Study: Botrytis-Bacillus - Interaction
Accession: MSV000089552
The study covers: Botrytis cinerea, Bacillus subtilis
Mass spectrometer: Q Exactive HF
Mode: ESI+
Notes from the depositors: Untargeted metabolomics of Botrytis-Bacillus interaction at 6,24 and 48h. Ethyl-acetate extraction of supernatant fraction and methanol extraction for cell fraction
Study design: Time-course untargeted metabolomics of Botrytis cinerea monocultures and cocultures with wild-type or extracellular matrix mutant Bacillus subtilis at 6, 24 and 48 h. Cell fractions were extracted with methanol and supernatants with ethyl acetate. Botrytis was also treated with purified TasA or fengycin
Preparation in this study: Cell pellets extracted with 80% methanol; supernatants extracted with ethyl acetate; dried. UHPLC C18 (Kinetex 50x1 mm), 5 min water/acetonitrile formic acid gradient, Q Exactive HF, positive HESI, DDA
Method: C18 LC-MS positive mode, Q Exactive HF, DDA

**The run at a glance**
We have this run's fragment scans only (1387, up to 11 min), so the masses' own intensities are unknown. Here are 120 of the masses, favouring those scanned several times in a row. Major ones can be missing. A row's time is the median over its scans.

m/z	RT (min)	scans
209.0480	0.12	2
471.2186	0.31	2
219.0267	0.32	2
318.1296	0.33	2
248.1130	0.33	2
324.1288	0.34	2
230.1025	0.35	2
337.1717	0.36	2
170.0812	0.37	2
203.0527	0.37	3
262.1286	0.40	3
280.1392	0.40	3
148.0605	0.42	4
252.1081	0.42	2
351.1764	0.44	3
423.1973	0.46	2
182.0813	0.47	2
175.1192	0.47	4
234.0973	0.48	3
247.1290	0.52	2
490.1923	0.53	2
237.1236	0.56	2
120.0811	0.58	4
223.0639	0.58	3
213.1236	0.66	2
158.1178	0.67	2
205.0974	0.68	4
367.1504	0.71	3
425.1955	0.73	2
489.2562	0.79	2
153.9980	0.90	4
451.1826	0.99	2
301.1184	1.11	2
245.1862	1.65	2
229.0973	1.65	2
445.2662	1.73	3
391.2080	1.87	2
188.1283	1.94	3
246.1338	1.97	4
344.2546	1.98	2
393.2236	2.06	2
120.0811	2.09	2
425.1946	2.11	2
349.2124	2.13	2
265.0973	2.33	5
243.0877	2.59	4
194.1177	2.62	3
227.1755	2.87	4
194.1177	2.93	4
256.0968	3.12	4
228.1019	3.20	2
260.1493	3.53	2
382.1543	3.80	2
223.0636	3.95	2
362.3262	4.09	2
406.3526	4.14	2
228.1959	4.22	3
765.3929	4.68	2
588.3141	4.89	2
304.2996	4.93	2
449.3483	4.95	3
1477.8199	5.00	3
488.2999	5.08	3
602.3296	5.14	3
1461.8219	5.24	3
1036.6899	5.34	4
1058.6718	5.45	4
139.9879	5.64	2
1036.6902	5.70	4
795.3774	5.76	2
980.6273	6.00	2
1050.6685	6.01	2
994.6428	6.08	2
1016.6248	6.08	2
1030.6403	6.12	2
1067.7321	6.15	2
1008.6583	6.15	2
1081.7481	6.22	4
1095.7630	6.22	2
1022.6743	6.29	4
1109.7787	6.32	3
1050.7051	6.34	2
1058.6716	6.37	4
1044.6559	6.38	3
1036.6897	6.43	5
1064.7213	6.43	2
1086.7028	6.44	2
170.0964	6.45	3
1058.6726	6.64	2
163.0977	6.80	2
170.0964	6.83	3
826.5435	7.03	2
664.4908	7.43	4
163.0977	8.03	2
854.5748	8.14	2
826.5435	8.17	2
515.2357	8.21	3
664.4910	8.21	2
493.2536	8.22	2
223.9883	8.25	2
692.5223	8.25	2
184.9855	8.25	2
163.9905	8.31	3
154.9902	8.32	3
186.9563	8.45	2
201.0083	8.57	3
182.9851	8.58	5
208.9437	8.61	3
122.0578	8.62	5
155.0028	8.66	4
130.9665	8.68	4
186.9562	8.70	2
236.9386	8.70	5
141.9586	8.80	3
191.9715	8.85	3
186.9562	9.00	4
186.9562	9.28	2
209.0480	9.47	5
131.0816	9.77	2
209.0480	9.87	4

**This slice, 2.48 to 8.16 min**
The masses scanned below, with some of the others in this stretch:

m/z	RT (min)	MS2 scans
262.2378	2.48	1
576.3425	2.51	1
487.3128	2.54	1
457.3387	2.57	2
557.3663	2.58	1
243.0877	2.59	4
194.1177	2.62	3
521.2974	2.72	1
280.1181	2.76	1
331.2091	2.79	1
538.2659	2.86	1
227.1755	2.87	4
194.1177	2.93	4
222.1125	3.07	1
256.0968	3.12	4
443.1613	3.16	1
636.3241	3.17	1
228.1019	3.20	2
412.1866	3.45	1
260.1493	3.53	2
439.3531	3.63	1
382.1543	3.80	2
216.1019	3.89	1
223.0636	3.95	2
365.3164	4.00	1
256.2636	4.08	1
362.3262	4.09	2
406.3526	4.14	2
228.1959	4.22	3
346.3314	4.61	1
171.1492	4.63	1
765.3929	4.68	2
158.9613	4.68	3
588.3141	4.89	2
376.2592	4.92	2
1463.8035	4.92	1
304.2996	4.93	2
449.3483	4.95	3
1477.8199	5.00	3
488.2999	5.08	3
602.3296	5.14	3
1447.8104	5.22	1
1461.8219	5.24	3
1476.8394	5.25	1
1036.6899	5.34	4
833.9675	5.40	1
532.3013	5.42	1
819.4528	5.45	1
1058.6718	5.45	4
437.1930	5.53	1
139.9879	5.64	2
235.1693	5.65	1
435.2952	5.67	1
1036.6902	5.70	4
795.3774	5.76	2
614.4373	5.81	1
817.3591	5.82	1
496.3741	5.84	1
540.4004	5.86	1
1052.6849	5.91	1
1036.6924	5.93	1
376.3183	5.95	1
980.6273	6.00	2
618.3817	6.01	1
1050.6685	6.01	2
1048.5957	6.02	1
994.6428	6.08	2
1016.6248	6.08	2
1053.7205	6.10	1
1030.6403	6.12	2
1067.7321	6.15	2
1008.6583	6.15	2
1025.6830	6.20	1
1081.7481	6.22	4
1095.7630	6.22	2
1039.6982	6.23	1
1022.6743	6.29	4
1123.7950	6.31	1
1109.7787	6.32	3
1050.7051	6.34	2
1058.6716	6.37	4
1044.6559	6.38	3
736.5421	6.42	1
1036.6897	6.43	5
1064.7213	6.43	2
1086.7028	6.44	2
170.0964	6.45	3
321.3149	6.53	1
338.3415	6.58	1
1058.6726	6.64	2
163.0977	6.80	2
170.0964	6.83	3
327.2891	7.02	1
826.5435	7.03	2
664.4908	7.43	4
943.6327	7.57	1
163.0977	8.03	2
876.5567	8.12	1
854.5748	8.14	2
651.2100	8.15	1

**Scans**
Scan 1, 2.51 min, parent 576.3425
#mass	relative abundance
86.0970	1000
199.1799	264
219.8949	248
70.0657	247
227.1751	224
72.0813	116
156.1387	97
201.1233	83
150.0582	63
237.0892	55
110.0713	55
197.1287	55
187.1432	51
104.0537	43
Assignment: Ion C26H50N5O7S+, likely [M+H]+ of C26H49N5O7S; structure open.
Peaks:
- 70.0657 C4H8N+
- 72.0813 C4H10N+
- 86.0970 C5H12N+
- 104.0537 C4H10NS+
- 110.0713 C5H8N3+
- 150.0582 C5H12NO2S+
- 156.1387 C9H18NO+
- 197.1287 C10H17N2O2+
- 201.1233 C9H17N2O3+
- 227.1751 C12H23N2O2+

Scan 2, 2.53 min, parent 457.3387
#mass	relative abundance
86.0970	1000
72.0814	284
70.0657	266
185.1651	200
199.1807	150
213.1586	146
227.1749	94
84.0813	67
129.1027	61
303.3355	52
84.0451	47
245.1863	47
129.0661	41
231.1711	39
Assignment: Ion C23H45N4O5+, likely [M+H]+ of C23H44N4O5; structure open.
Peaks:
- 70.0657 C4H8N+
- 72.0814 C4H10N+
- 84.0451 C4H6NO+
- 84.0813 C5H10N+
- 86.0970 C5H12N+
- 129.0661 C5H9N2O2+
- 129.1027 C6H13N2O+
- 185.1651 C10H21N2O+
- 199.1807 C11H23N2O+
- 227.1749 C12H23N2O2+
- 245.1863 C12H25N2O3+

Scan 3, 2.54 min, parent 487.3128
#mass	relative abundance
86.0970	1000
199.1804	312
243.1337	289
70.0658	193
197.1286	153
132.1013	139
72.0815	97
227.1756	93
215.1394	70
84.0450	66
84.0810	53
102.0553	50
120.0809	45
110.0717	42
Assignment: The ion is C23H43N4O7+.
Peaks:
- 70.0658 C4H8N+
- 72.0815 C4H10N+
- 84.0450 C4H6NO+
- 84.0810 C5H10N+
- 86.0970 C5H12N+
- 102.0553 C4H8NO2+
- 110.0717 C5H8N3+
- 120.0809 C8H10N+
- 132.1013 C6H14NO2+
- 197.1286 C10H17N2O2+
- 199.1804 C11H23N2O+
- 215.1394 C10H19N2O3+
- 227.1756 C12H23N2O2+
- 243.1337 C11H19N2O4+

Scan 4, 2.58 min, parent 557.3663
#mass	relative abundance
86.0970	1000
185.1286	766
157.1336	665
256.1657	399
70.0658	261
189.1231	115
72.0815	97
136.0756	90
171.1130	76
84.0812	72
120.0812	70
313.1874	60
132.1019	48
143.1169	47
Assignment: Ion C26H49N6O7+, likely [M+H]+ of C26H48N6O7; structure open.
Peaks:
- 70.0658 C4H8N+
- 72.0815 C4H10N+
- 84.0812 C5H10N+
- 86.0970 C5H12N+
- 120.0812 C8H10N+
- 132.1019 C6H14NO2+
- 136.0756 C8H10NO+
- 157.1336 C8H17N2O+
- 171.1130 C8H15N2O2+
- 185.1286 C9H17N2O2+
- 189.1231 C8H17N2O3+
- 256.1657 C12H22N3O3+
- 313.1874 C14H25N4O4+

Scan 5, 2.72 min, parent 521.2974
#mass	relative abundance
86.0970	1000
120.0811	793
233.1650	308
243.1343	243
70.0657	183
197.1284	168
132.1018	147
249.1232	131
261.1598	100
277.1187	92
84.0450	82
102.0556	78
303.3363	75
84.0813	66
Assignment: Ion C26H41N4O7+, likely [M+H]+ of C26H40N4O7; structure open.
Peaks:
- 70.0657 C4H8N+
- 84.0450 C4H6NO+
- 84.0813 C5H10N+
- 86.0970 C5H12N+
- 102.0556 C4H8NO2+
- 120.0811 C8H10N+
- 132.1018 C6H14NO2+
- 197.1284 C10H17N2O2+
- 233.1650 C14H21N2O+
- 243.1343 C11H19N2O4+
- 249.1232 C13H17N2O3+
- 261.1598 C15H21N2O2+
- 277.1187 C14H17N2O4+

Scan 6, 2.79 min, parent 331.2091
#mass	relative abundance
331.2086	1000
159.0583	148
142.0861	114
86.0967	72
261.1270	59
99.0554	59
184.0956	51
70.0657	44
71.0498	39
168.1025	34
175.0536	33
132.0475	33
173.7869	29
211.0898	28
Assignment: Low-mass fragments fit 99.0554 C4H7N2O+, 86.0967 C5H12N+, 71.0498 C4H7O+, 70.0657 C4H8N+. Often a marker: 86.0967 (leucine or isoleucine immonium), 70.0657 (proline immonium); isomers are possible.

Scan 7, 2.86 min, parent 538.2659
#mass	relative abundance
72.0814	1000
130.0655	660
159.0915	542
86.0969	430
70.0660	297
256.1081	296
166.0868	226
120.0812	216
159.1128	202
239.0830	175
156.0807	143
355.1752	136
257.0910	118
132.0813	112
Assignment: Ion C28H36N5O6+, likely [M+H]+ of C28H35N5O6; structure open.
Ranked candidates for C28H35N5O6 [M+H]+:
- CC(C)C(NC(=O)C(CO)NC(=O)C(N)Cc1c[nH]c2ccccc12)C(=O)NC(Cc1ccccc1)C(=O)O (in silico) (0.22)
- none of these (0.78)
Peaks:
- 70.0660 C4H8N+
- 72.0814 C4H10N+
- 86.0969 C5H12N+
- 120.0812 C8H10N+
- 130.0655 C9H8N+
- 132.0813 C9H10N+
- 156.0807 C11H10N+
- 159.0915 C10H11N2+
- 159.1128 C7H15N2O2+
- 166.0868 C9H12NO2+
- 239.0830 C14H11N2O2+
- 256.1081 C14H14N3O2+
- 355.1752 C16H25N3O6+•

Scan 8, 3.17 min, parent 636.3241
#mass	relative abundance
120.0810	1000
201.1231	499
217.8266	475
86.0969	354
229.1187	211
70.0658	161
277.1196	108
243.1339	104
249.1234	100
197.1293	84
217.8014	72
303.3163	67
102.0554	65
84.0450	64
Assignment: Ion C30H46N5O10+, likely [M+H]+ of C30H45N5O10; structure open.
Peaks:
- 70.0658 C4H8N+
- 84.0450 C4H6NO+
- 86.0969 C5H12N+
- 102.0554 C4H8NO2+
- 120.0810 C8H10N+
- 197.1293 C10H17N2O2+
- 201.1231 C9H17N2O3+
- 229.1187 C10H17N2O4+
- 243.1339 C11H19N2O4+
- 249.1234 C13H17N2O3+
- 277.1196 C14H17N2O4+

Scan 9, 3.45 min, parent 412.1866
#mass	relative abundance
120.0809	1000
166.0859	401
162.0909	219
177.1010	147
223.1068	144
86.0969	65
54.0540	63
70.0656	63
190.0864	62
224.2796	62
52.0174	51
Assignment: Ion C22H26N3O5+, likely [M+H]+ of C22H25N3O5; structure open.
Ranked candidates for C22H25N3O5 [M+H]+:
- CC(=O)NC(Cc1ccccc1)C(=O)NCC(=O)NC(Cc1ccccc1)C(=O)O (in silico) (0.22)
- none of these (0.78)
Peaks:
- 52.0174 C3H2N+
- 70.0656 C4H8N+
- 86.0969 C5H12N+
- 120.0809 C8H10N+
- 162.0909 C10H12NO+
- 166.0859 C9H12NO2+
- 190.0864 C11H12NO2+

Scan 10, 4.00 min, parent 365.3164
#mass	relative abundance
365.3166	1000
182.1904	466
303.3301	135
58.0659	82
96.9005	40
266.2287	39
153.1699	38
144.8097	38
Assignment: The ion is C22H41N2O2+.
Ranked candidates for C22H40N2O2 [M+H]+:
- CC1(C)CC2(CC(C)(C)N1)OC1(CCCCCCCCCCC1)NC2=O (0.43)
- CCCCCCCCC1CC2(C1)NC(=O)C1(CC(C)(C)NC(C)(C)C1)O2 (0.14)
- CC1(C)CC2(CC(C)(C)N1)NC1(CCCCCCCCCCC1)OC2=O (0.05)
- none of these (0.38)
Peaks:
- 58.0659 C3H8N+
- 182.1904 C12H24N+ (C10H17NO2 lost)
- 365.3166 C22H41N2O2+ precursor

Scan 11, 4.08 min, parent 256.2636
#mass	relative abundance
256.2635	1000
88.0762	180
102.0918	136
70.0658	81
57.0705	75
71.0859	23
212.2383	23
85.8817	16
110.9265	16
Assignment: Formula C16H33NO, ion [M+H]+. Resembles 4-Dodecylmorpholine (CCCCCCCCCCCCN1CCOCC1) but not peak for peak; possibly an isomer. Chain isomers are possible.
Peaks:
- 57.0705 C4H9+ (C12H25NO lost)
- 70.0658 C4H8N+ (C12H26O lost)
- 71.0859 C5H11+ (C11H23NO lost)
- 88.0762 C4H10NO+ (C12H24 lost)
- 102.0918 C5H12NO+ (C11H22 lost)
- 256.2635 C16H34NO+ precursor

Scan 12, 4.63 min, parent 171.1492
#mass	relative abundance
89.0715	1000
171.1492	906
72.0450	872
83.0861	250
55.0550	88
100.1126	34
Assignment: Ion C9H19N2O+, likely [M+H]+ of C9H18N2O; structure open.
Ranked candidates for C9H18N2O [M+H]+:
- 3-Cyclohexyl-1,1-dimethylurea, CN(C)C(=O)NC1CCCCC1 (0.28)
- none of these (0.72)
Peaks:
- 55.0550 C4H7+ (C5H12N2O lost)
- 72.0450 C3H6NO+ (C6H13N lost)
- 83.0861 C6H11+ (C3H8N2O lost)
- 89.0715 C3H9N2O+ (C6H10 lost)
- 171.1492 C9H19N2O+ precursor

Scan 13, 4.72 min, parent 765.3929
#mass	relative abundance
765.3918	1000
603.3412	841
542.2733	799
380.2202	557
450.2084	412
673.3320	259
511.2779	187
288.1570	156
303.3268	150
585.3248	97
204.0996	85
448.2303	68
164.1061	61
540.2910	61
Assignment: Tentatively CC(C=CC=CC=CCNC(=O)C(CC(C)C)OC1OC(CO)C(O)C(O)C1O)=CC=CC=C(C)C(O)CC(=O)NC(C)=CC=CC=CC(C)C(=O)O or a related isomer (C40H58N2O11, [M+Na]+). Likely class: Fatty Acyls.
Peaks:
- 204.0996 C10H15NNaO2+
- 288.1570 C15H23NNaO3+
- 380.2202 C22H31NNaO3+
- 448.2303 C22H35NNaO7+
- 511.2779 C27H40N2NaO6+
- 542.2733 C28H41NNaO8+
- 603.3412 C34H48N2NaO6+ (C6H10O5 lost)
- 765.3918 C40H58N2NaO11+ precursor

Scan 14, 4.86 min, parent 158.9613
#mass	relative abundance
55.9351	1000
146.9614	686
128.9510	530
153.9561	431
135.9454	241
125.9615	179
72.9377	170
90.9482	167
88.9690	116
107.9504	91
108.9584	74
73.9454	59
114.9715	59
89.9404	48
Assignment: Reads as salt cluster ion.

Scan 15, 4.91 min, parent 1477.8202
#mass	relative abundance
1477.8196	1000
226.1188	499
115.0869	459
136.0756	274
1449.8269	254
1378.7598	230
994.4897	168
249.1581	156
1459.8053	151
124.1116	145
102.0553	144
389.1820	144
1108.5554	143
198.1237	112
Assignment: Ion C73H113N12O20+, likely [M+H]+ of C73H112N12O20; structure open.
Ranked candidates for C73H112N12O20 [M+H]+:
- SNA-60-367-4, CCC1NC(=O)C(CCC(=O)O)NC(=O)C(C(C)O)NC(=O)C(NC(=O)C(CCCN)NC(=O)C(CCC(=O)O)NC(=O)CC(O)CCCCCCCCCCC(C)C)Cc2ccc(cc2)OC(=O)C(C(C)CC)NC(=O)C(Cc2ccc(O)cc2)NC(=O)C(CCC(N)=O)NC(=O)C2CCCN2C1=O (0.16)
- CCC(C)C1NC(=O)C(Cc2ccc(O)cc2)NC(=O)C(CCC(N)=O)NC(=O)C2CCCN2C(=O)C(C(C)C)NC(=O)C(CCC(=O)O)NC(=O)C(C(C)O)NC(=O)C(NC(=O)C(CCCN)NC(=O)C(CCC(=O)O)NC(=O)CC(O)CCCCCCCCCC(C)C)Cc2ccc(cc2)OC1=O (in silico) (0.10)
- CCC(C)CCCCCCCCCCC(O)CC(=O)NC(CCC(=O)O)C(=O)NC(CCCN)C(=O)NC1Cc2ccc(cc2)OC(=O)C(C(C)CC)NC(=O)C(Cc2ccc(O)cc2)NC(=O)C(CCC(N)=O)NC(=O)C2CCCN2C(=O)C(C)NC(=O)C(CCC(=O)O)NC(=O)C(C(C)O)NC1=O (0.06)
- CCCCCCCCCCCC(C)CCC(O)C(=O)NC(CCC(=O)O)C(=O)NC(CCCN)C(=O)NC1Cc2ccc(cc2)OC(=O)C(C(C)CC)NC(=O)C(Cc2ccc(O)cc2)NC(=O)C(CCC(N)=O)NC(=O)C2CCCN2C(=O)C(C)NC(=O)C(CCC(=O)O)NC(=O)C(C(C)O)NC1=O (0.06)
- CCCCCCCCCCCCC(O)CC(=O)NC(CCC(=O)O)C(=O)NC(CCCN)C(=O)NC1Cc2ccc(cc2)OC(=O)C(C(C)CC)NC(=O)C(Cc2ccc(O)cc2)NC(=O)C(CCC(N)=O)NC(=O)C2CCCN2C(=O)C(C(C)C)NC(=O)C(CCC(=O)O)NC(=O)C(C(C)O)NC1=O (in silico) (0.04)
- none of these (0.58)
Peaks:
- 102.0553 C4H8NO2+
- 115.0869 C5H11N2O+
- 124.1116 C8H14N+
- 136.0756 C8H10NO+
- 198.1237 C9H16N3O2+
- 226.1188 C10H16N3O3+
- 249.1581 C10H17N8+
- 1378.7598 C68H104N11O19+ (C5H9NO lost)
- 1449.8269 C72H113N12O19+ (CO lost)
- 1459.8053 C73H111N12O19+ (H2O lost)
- 1477.8196 C73H113N12O20+ precursor

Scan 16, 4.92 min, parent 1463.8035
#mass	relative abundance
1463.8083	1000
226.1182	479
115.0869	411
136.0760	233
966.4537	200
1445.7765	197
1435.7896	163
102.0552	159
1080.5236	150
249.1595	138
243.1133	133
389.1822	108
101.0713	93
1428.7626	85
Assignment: Plipistatin, C72H110N12O20, [M+H]+, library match (level 2). SMILES CCCCCCCCCCCCCC(O)CC(=O)NC(CCC(=O)O)C(=O)NC(CCCN)C(=O)NC1Cc2ccc(cc2)OC(=O)C(C(C)CC)NC(=O)C(Cc2ccc(O)cc2)NC(=O)C(CCC(N)=O)NC(=O)C2CCCN2C(=O)C(C)NC(=O)C(CCC(=O)O)NC(=O)C(C(C)O)NC1=O Chain isomers are possible.
Peaks:
- 101.0713 C4H9N2O+
- 102.0552 C4H8NO2+
- 115.0869 C5H11N2O+
- 136.0760 C8H10NO+
- 226.1182 C10H16N3O3+
- 243.1133 C14H15N2O2+
- 249.1595 C14H21N2O2+
- 1428.7626 C72H106N11O19+ (H2O + NH3 lost)
- 1435.7896 C71H109N11O20+•
- 1445.7765 C72H107N11O20+•
- 1463.8083 C72H111N12O20+ precursor

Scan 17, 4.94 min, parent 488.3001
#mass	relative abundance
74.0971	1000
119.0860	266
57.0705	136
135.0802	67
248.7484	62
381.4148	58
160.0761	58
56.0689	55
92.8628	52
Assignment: Tentative formulas, best first: C28H42NO6+ 0.67. Assuming C28H42NO6+: peaks explained: 160.0761 C10H10NO+, 135.0802 C9H11O+, 119.0860 C9H11+, 74.0971 C4H12N+, 57.0705 C4H9+.

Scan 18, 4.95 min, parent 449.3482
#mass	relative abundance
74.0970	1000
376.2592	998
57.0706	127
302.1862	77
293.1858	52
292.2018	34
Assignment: Tentative formulas, best first: C25H45N4O3+ 0.66. Top candidate: [M+H]+ of C25H44N4O3. Assuming C25H45N4O3+: fragments: 376.2592 C21H34N3O3+, 293.1858 C16H25N2O3+, 74.0970 C4H12N+, 57.0706 C4H9+.

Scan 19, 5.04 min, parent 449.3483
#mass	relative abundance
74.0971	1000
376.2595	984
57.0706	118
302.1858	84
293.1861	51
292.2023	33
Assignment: Tentative formulas, best first: C25H45N4O3+ 0.68. Top candidate: [M+H]+ of C25H44N4O3. Assuming C25H45N4O3+: peaks explained: 376.2595 C21H34N3O3+, 293.1861 C16H25N2O3+, 74.0971 C4H12N+, 57.0706 C4H9+.

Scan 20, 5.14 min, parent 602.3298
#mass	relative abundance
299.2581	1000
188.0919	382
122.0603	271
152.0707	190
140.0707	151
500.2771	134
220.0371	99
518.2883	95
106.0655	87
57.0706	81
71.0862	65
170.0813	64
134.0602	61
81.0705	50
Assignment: Tentative formulas, best first: C26H53NO12P+ 0.30. Low-mass fragments fit 122.0603 C7H8NO+, 106.0655 C7H8N+, 81.0705 C6H9+, 71.0862 C5H11+, 57.0706 C4H9+.

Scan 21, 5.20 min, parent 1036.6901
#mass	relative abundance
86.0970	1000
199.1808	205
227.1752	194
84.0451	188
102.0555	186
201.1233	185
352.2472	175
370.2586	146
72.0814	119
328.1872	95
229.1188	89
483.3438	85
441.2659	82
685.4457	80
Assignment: Ion C53H94N7O13+, likely [M+H]+ of C53H93N7O13; structure open.
Peaks:
- 72.0814 C4H10N+
- 84.0451 C4H6NO+
- 86.0970 C5H12N+
- 102.0555 C4H8NO2+
- 199.1808 C11H23N2O+
- 201.1233 C9H17N2O3+
- 227.1752 C12H23N2O2+
- 229.1188 C10H17N2O4+
- 328.1872 C15H26N3O5+
- 352.2472 C16H30N7O2+
- 685.4457 C39H61N2O8+

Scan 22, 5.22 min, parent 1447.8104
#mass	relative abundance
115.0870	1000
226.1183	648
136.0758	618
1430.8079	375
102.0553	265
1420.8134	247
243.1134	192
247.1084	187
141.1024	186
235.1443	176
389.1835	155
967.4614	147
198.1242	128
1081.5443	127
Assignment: Ion C72H111N12O19+, likely [M+H]+ of C72H110N12O19; structure open. Likely class: Peptidomimetics.
Ranked candidates for C72H110N12O19 [M+H]+:
- SNA-60-367-14, CCCCCCCCCCCCCCCC(=O)NC(CCC(=O)O)C(=O)NC(CCCN)C(=O)NC1Cc2ccc(cc2)OC(=O)C(C(C)CC)NC(=O)C(Cc2ccc(O)cc2)NC(=O)C(CCC(N)=O)NC(=O)C2CCCN2C(=O)C(C)NC(=O)C(CCC(=O)O)NC(=O)C(C(C)O)NC1=O (0.45)
- CCC(C)C1NC(=O)C(Cc2ccc(O)cc2)NC(=O)C(CCC(N)=O)NC(=O)C2CCCN2C(=O)C(C)NC(=O)C(CCC(=O)O)NC(=O)C(C(C)O)NC(=O)C(NC(=O)C(CCCN)NC(=O)C(CCC(=O)O)NC(=O)CCCCCCCCCCCCC(C)C)Cc2ccc(cc2)OC1=O (in silico) (0.05)
- none of these (0.50)
Peaks:
- 102.0553 C4H8NO2+
- 115.0870 C5H11N2O+
- 136.0758 C8H10NO+
- 141.1024 C7H13N2O+
- 198.1242 C9H16N3O2+
- 226.1183 C10H16N3O3+
- 235.1443 C13H19N2O2+
- 243.1134 C14H15N2O2+
- 247.1084 C13H15N2O3+
- 1430.8079 C72H110N12O18+•

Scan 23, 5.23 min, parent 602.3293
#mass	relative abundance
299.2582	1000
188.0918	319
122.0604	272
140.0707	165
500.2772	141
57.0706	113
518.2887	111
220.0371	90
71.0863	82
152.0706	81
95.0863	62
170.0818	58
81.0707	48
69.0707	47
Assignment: Tentative formulas, best first: C26H53NO12P+ 0.26. Low-mass fragments fit 170.0818 C8H12NO3+, 122.0604 C7H8NO+, 95.0863 C7H11+, 71.0863 C5H11+, 57.0706 C4H9+.

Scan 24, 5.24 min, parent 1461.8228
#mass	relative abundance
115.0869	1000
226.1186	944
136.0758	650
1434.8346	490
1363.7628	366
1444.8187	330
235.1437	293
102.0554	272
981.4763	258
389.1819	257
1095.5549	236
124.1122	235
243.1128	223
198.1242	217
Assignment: Ion C73H113N12O19+, likely [M+H]+ of C73H112N12O19; structure open.
Peaks:
- 102.0554 C4H8NO2+
- 115.0869 C5H11N2O+
- 124.1122 C8H14N+
- 136.0758 C8H10NO+
- 198.1242 C9H16N3O2+
- 226.1186 C10H16N3O3+
- 235.1437 C13H19N2O2+
- 243.1128 C14H15N2O2+
- 1444.8187 C73H112N12O18+•

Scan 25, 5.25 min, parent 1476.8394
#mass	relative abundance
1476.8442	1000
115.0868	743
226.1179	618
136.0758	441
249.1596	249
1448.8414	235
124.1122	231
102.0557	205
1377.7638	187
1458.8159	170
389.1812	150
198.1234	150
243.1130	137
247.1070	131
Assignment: Tentatively CCC(C)CCCCCCCCCCCCC(=O)NC(CCC(=O)O)C(=O)NC(CCCN)C(=O)NC1Cc2ccc(cc2)OC(=O)C(C(C)CC)NC(=O)C(Cc2ccc(O)cc2)NC(=O)C(CCC(N)=O)NC(=O)C2CCCN2C(=O)C(C)(C)NC(=O)C(CCC(=O)O)NC(=O)C(C(C)O)NC1=O or a related isomer (C74H114N12O19, [M+H]+). The selected precursor is its M+1 isotope peak.

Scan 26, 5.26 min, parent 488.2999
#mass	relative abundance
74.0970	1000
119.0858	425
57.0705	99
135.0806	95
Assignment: Tentative composition C28H42NO6+. A better scan would help confirm this.
Peaks:
- 57.0705 C4H9+
- 74.0970 C4H12N+
- 119.0858 C9H11+
- 135.0806 C9H11O+

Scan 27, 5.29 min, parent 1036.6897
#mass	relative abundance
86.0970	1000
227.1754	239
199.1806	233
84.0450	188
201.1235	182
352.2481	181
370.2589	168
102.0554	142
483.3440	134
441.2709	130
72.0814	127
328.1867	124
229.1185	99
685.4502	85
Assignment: Ion C53H94N7O13+, likely [M+H]+ of C53H93N7O13; structure open.
Peaks:
- 72.0814 C4H10N+
- 84.0450 C4H6NO+
- 86.0970 C5H12N+
- 102.0554 C4H8NO2+
- 199.1806 C11H23N2O+
- 201.1235 C9H17N2O3+
- 227.1754 C12H23N2O2+
- 229.1185 C10H17N2O4+
- 328.1867 C15H26N3O5+
- 352.2481 C20H34NO4+
- 370.2589 C20H36NO5+

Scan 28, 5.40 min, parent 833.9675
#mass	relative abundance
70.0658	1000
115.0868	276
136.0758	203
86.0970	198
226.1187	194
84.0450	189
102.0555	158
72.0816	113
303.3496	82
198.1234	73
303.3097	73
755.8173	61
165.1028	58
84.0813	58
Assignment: Low-mass fragments fit 165.1028 C9H13N2O+, 115.0868 C5H11N2O+, 102.0555 C4H8NO2+, 86.0970 C5H12N+, 84.0813 C5H10N+, 84.0450 C4H6NO+, 72.0816 C4H10N+, 70.0658 C4H8N+. Often a marker: 86.0970 (leucine or isoleucine immonium), 84.0450 (glutamate or glutamine fragment), 70.0658 (proline immonium); isomers are possible.

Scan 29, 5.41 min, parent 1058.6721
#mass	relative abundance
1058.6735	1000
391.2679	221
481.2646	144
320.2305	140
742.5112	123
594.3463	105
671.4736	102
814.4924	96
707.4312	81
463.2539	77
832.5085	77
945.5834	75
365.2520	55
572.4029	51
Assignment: Ion C53H93N7NaO13+, likely [M+Na]+ of C53H93N7O13; structure open.

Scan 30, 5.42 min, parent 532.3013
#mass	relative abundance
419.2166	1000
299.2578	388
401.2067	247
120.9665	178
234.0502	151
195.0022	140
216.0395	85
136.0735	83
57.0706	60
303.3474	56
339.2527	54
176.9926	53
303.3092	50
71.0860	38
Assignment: Tentative composition C24H48NNaO8P+. Another ion of the same compound would help confirm this.
Peaks:
- 57.0706 C4H9+
- 136.0735 C6H11NNaO+
- 176.9926 C3H7NaO5P+
- 216.0395 C6H12NNaO4P+
- 234.0502 C6H14NNaO5P+
- 299.2578 C18H35O3+
- 401.2067 C18H35NaO6P+ (C6H13NO2 lost)
- 419.2166 C18H37NaO7P+ (C6H11NO lost)

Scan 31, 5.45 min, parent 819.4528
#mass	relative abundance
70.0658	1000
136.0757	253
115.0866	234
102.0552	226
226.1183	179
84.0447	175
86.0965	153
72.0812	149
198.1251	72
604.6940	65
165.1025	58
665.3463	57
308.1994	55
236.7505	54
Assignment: Low-mass fragments fit 165.1025 C9H13N2O+, 115.0866 C5H11N2O+, 102.0552 C4H8NO2+, 86.0965 C5H12N+, 84.0447 C4H6NO+, 72.0812 C4H10N+, 70.0658 C4H8N+. Often a marker: 86.0965 (leucine or isoleucine immonium), 84.0447 (glutamate or glutamine fragment), 70.0658 (proline immonium); isomers are possible.

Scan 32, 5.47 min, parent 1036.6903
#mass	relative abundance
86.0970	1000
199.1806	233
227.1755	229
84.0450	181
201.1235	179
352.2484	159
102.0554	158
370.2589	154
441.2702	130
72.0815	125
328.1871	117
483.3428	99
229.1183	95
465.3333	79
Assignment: Ion C53H94N7O13+, likely [M+H]+ of C53H93N7O13; structure open.
Peaks:
- 72.0815 C4H10N+
- 84.0450 C4H6NO+
- 86.0970 C5H12N+
- 102.0554 C4H8NO2+
- 199.1806 C11H23N2O+
- 201.1235 C9H17N2O3+
- 227.1755 C12H23N2O2+
- 229.1183 C10H17N2O4+
- 328.1871 C15H26N3O5+
- 352.2484 C20H34NO4+
- 370.2589 C20H36NO5+
- 483.3428 C26H47N2O6+

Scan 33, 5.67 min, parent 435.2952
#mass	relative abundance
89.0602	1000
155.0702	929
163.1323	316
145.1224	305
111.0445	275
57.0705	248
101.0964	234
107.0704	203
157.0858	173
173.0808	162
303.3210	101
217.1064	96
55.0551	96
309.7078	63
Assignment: C22H42O8, seen as [M+H]+. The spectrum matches Bis[2-(2-butoxyethoxy)ethyl] hexandioate, CCCCOCCOCCOC(=O)CCCCC(=O)OCCOCCOCCCC (MSI level 2).
Peaks:
- 55.0551 C4H7+
- 57.0705 C4H9+
- 89.0602 C4H9O2+
- 101.0964 C6H13O+
- 107.0704 C4H11O3+
- 111.0445 C6H7O2+
- 145.1224 C8H17O2+
- 155.0702 C8H11O3+
- 157.0858 C8H13O3+
- 163.1323 C8H19O3+
- 173.0808 C8H13O4+

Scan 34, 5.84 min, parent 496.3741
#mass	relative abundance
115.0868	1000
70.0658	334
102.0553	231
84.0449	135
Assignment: Tentative composition C27H50N3O5+.
Peaks:
- 70.0658 C4H8N+
- 84.0449 C4H6NO+
- 102.0553 C4H8NO2+
- 115.0868 C5H11N2O+

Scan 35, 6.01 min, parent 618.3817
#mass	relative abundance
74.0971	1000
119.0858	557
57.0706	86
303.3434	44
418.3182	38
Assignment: Tentative formulas, best first: C29H57NNaO11+ 0.12. Low-mass fragments fit 119.0858 C9H11+, 74.0971 C4H12N+, 57.0706 C4H9+.

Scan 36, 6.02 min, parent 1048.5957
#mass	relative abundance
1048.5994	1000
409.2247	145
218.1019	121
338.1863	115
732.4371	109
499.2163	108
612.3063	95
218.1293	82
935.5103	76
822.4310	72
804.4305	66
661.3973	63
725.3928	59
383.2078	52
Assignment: Ion C50H87N7NaO13S+, likely [M+Na]+ of C50H87N7O13S; structure open. Another ion of the same compound would help confirm this.
Peaks:
- 218.1293 C12H16N3O+
- 935.5103 C47H75N4O13S+
- 1048.5994 C50H87N7NaO13S+ precursor

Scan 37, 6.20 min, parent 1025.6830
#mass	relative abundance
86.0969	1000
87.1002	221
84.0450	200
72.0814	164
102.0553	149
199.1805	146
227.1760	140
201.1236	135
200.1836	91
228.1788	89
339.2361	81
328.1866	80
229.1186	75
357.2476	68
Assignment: The ion is C51H93N8O13+. Another ion of the same compound would help confirm this.
Peaks:
- 72.0814 C4H10N+
- 84.0450 C4H6NO+
- 86.0969 C5H12N+
- 102.0553 C4H8NO2+
- 199.1805 C11H23N2O+
- 201.1236 C9H17N2O3+
- 227.1760 C12H23N2O2+
- 229.1186 C10H17N2O4+
- 328.1866 C15H26N3O5+
- 339.2361 C12H31N6O5+
- 357.2476 C12H33N6O6+

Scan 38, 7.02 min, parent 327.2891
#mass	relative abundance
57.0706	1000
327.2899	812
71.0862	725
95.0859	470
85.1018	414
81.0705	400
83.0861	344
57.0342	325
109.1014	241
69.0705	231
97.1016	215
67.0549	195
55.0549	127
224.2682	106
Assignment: The ion is C20H39O3+. Likely class: Glycerolipids.
Peaks:
- 55.0549 C4H7+
- 57.0342 C3H5O+
- 57.0706 C4H9+
- 67.0549 C5H7+
- 69.0705 C5H9+
- 71.0862 C5H11+
- 81.0705 C6H9+
- 83.0861 C6H11+
- 85.1018 C6H13+
- 95.0859 C7H11+
- 97.1016 C7H13+
- 109.1014 C8H13+
- 327.2899 C20H39O3+ precursor

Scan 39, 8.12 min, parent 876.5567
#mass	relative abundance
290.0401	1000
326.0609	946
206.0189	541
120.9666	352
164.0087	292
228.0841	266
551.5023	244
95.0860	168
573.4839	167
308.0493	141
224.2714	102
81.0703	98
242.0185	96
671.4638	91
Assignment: Ion C43H84NNaO13P+, likely [M+Na]+ of C43H84NO13P; structure open. Likely class: Glycerophospholipids.
Ranked candidates for C43H84NO13P [M+Na]+:
- CCCCCCCCCCCCCCCC(=O)OCC(COP(=O)(O)OCCNCC1(O)OCC(O)C(O)C1O)OC(=O)CCCCCCCCCCCCCCC (0.38)
- CCCCCCCCCCCCCCCC(=O)OCC(COP(=O)(O)OCCNCC(=O)C(O)C(O)C(O)CO)OC(=O)CCCCCCCCCCCCCCC (0.04)
- none of these (0.58)
Peaks:
- 81.0703 C6H9+
- 95.0860 C7H11+
- 164.0087 C2H8NNaO4P+
- 206.0189 C4H10NNaO5P+
- 228.0841 C8H15NNaO5+
- 242.0185 C7H10NNaO5P+
- 290.0401 C8H14NNaO7P+
- 573.4839 C35H66NaO4+

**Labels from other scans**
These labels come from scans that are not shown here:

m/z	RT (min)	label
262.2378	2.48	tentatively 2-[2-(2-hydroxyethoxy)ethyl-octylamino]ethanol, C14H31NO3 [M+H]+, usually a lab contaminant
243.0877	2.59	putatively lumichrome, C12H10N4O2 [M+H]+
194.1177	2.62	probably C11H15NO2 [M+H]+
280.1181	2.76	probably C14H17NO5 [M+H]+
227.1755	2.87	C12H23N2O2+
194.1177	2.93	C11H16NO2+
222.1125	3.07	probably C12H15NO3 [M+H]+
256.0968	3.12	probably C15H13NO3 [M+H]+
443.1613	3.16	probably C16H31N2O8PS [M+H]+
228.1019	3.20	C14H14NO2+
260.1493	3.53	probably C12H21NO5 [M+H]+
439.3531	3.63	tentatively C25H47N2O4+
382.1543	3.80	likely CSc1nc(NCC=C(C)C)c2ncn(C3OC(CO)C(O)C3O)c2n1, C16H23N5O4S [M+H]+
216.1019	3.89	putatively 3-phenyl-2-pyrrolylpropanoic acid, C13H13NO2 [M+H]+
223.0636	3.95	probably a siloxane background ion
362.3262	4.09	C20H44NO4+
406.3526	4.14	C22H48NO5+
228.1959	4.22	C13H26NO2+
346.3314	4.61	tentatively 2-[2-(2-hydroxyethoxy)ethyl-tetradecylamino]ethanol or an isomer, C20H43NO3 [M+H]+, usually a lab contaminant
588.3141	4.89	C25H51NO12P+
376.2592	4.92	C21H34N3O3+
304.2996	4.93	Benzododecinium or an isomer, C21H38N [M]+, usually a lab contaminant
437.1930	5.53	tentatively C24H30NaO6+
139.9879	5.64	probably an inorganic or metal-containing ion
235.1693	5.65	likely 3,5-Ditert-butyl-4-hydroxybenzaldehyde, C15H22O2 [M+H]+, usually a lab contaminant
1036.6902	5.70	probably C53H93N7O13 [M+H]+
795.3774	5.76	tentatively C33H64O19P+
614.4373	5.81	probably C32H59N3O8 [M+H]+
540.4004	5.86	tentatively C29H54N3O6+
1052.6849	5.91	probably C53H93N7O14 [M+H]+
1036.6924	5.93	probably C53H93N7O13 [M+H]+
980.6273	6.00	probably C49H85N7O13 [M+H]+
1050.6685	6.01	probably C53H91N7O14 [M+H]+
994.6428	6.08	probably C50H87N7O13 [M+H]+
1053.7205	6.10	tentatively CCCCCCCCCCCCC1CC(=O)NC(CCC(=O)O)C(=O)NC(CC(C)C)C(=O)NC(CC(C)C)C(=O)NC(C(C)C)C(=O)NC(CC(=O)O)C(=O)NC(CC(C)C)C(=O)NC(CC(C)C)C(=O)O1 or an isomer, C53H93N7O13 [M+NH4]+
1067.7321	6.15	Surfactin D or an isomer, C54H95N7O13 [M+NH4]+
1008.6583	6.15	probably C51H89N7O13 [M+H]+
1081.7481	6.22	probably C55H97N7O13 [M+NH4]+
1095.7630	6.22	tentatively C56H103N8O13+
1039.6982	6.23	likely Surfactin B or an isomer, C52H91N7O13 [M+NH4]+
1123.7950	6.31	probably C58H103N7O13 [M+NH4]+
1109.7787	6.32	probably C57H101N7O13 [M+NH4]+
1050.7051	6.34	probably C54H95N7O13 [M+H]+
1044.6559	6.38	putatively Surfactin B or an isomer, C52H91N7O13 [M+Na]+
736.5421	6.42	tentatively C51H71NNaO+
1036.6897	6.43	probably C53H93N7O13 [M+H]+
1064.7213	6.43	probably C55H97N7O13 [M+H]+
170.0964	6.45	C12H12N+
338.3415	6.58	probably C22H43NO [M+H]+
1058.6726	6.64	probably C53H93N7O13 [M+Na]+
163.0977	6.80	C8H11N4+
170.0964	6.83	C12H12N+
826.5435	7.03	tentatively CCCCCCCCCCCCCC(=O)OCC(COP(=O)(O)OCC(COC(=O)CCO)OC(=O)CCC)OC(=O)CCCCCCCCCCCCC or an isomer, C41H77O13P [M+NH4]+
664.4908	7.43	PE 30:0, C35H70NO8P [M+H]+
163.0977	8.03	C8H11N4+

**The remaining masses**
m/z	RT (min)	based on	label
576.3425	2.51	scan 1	probably C26H49N5O7S [M+H]+
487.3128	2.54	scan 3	C23H43N4O7+
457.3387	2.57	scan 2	probably C23H44N4O5 [M+H]+
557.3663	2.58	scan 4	probably C26H48N6O7 [M+H]+
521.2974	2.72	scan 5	probably C26H40N4O7 [M+H]+
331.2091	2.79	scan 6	unknown
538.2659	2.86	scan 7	probably C28H35N5O6 [M+H]+
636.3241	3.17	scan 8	probably C30H45N5O10 [M+H]+
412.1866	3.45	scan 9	probably C22H25N3O5 [M+H]+
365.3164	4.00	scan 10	C22H41N2O2+
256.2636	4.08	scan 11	tentatively 4-Dodecylmorpholine or an isomer, C16H33NO [M+H]+, usually a lab contaminant
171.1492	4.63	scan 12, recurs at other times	probably C9H18N2O [M+H]+ (perhaps background, or a peak's tail)
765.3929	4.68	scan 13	tentatively CC(C=CC=CC=CCNC(=O)C(CC(C)C)OC1OC(CO)C(O)C(O)C1O)=CC=CC=C(C)C(O)CC(=O)NC(C)=CC=CC=CC(C)C(=O)O or an isomer, C40H58N2O11 [M+Na]+
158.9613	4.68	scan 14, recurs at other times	probably a salt cluster ion (perhaps background, or a peak's tail)
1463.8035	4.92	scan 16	putatively Plipistatin or an isomer, C72H110N12O20 [M+H]+
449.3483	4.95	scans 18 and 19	unknown
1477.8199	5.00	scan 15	probably C73H112N12O20 [M+H]+
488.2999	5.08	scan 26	tentatively C28H42NO6+
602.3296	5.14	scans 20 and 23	unknown
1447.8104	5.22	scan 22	probably C72H110N12O19 [M+H]+
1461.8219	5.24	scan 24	probably C73H112N12O19 [M+H]+
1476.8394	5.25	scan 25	perhaps an isotope peak of C74H115N12O19+
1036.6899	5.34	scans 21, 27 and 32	probably C53H93N7O13 [M+H]+
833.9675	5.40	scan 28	unknown
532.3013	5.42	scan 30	tentatively C24H48NNaO8P+
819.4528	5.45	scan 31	unknown
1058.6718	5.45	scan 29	probably C53H93N7O13 [M+Na]+
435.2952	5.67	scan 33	putatively Bis[2-(2-butoxyethoxy)ethyl] hexandioate, C22H42O8 [M+H]+, usually a lab contaminant
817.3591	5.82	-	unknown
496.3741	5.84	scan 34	tentatively C27H50N3O5+
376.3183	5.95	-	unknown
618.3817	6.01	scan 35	unknown
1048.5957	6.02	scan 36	probably C50H87N7O13S [M+Na]+
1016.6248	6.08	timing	probably [M+Na]+ of the molecule that gives 994.6428 (C50H87N7O13)
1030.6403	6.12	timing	probably [M+Na]+ of the molecule that gives 1008.6583 (C51H89N7O13)
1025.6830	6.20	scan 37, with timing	probably [M+NH4]+ of the molecule that gives 1008.6583 (C51H89N7O13)
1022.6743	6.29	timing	probably [M+H]+ of the molecule that gives 1039.6982 (likely Surfactin B or an isomer)
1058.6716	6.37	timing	probably [M+Na]+ of the molecule that gives 1036.6897 (C53H93N7O13)
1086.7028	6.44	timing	probably [M+Na]+ of the molecule that gives 1064.7213 (C55H97N7O13)
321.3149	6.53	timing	probably [M+H-NH3]+ of the molecule that gives 338.3415 (C22H43NO)
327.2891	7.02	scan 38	C20H39O3+
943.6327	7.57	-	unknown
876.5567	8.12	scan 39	probably C43H84NO13P [M+Na]+
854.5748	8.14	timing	probably [M+H]+ of the molecule that gives 876.5567 (C43H84NO13P)
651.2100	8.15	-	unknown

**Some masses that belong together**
- At 6.08 min, 2 masses probably come from one molecule, C50H87N7O13: 994.6428 [M+H]+ and 1016.6248 [M+Na]+.
- At 6.15 min, 3 masses probably come from one molecule, C51H89N7O13: 1008.6583 [M+H]+, 1030.6403 [M+Na]+ and 1025.6830 [M+NH4]+.
- At 6.23 min, 2 masses probably come from one molecule, likely Surfactin B or an isomer (C52H91N7O13): 1039.6982 [M+NH4]+ and 1022.6743 [M+H]+.
- At 6.43 min, 2 masses probably come from one molecule, C53H93N7O13: 1036.6897 [M+H]+ and 1058.6716 [M+Na]+.
- At 6.43 min, 2 masses probably come from one molecule, C55H97N7O13: 1064.7213 [M+H]+ and 1086.7028 [M+Na]+.
- At 6.58 min, 2 masses probably come from one molecule, C22H43NO: 338.3415 [M+H]+ and 321.3149 [M+H-NH3]+.
- At 8.12 min, 2 masses probably come from one molecule, C43H84NO13P: 876.5567 [M+Na]+ and 854.5748 [M+H]+.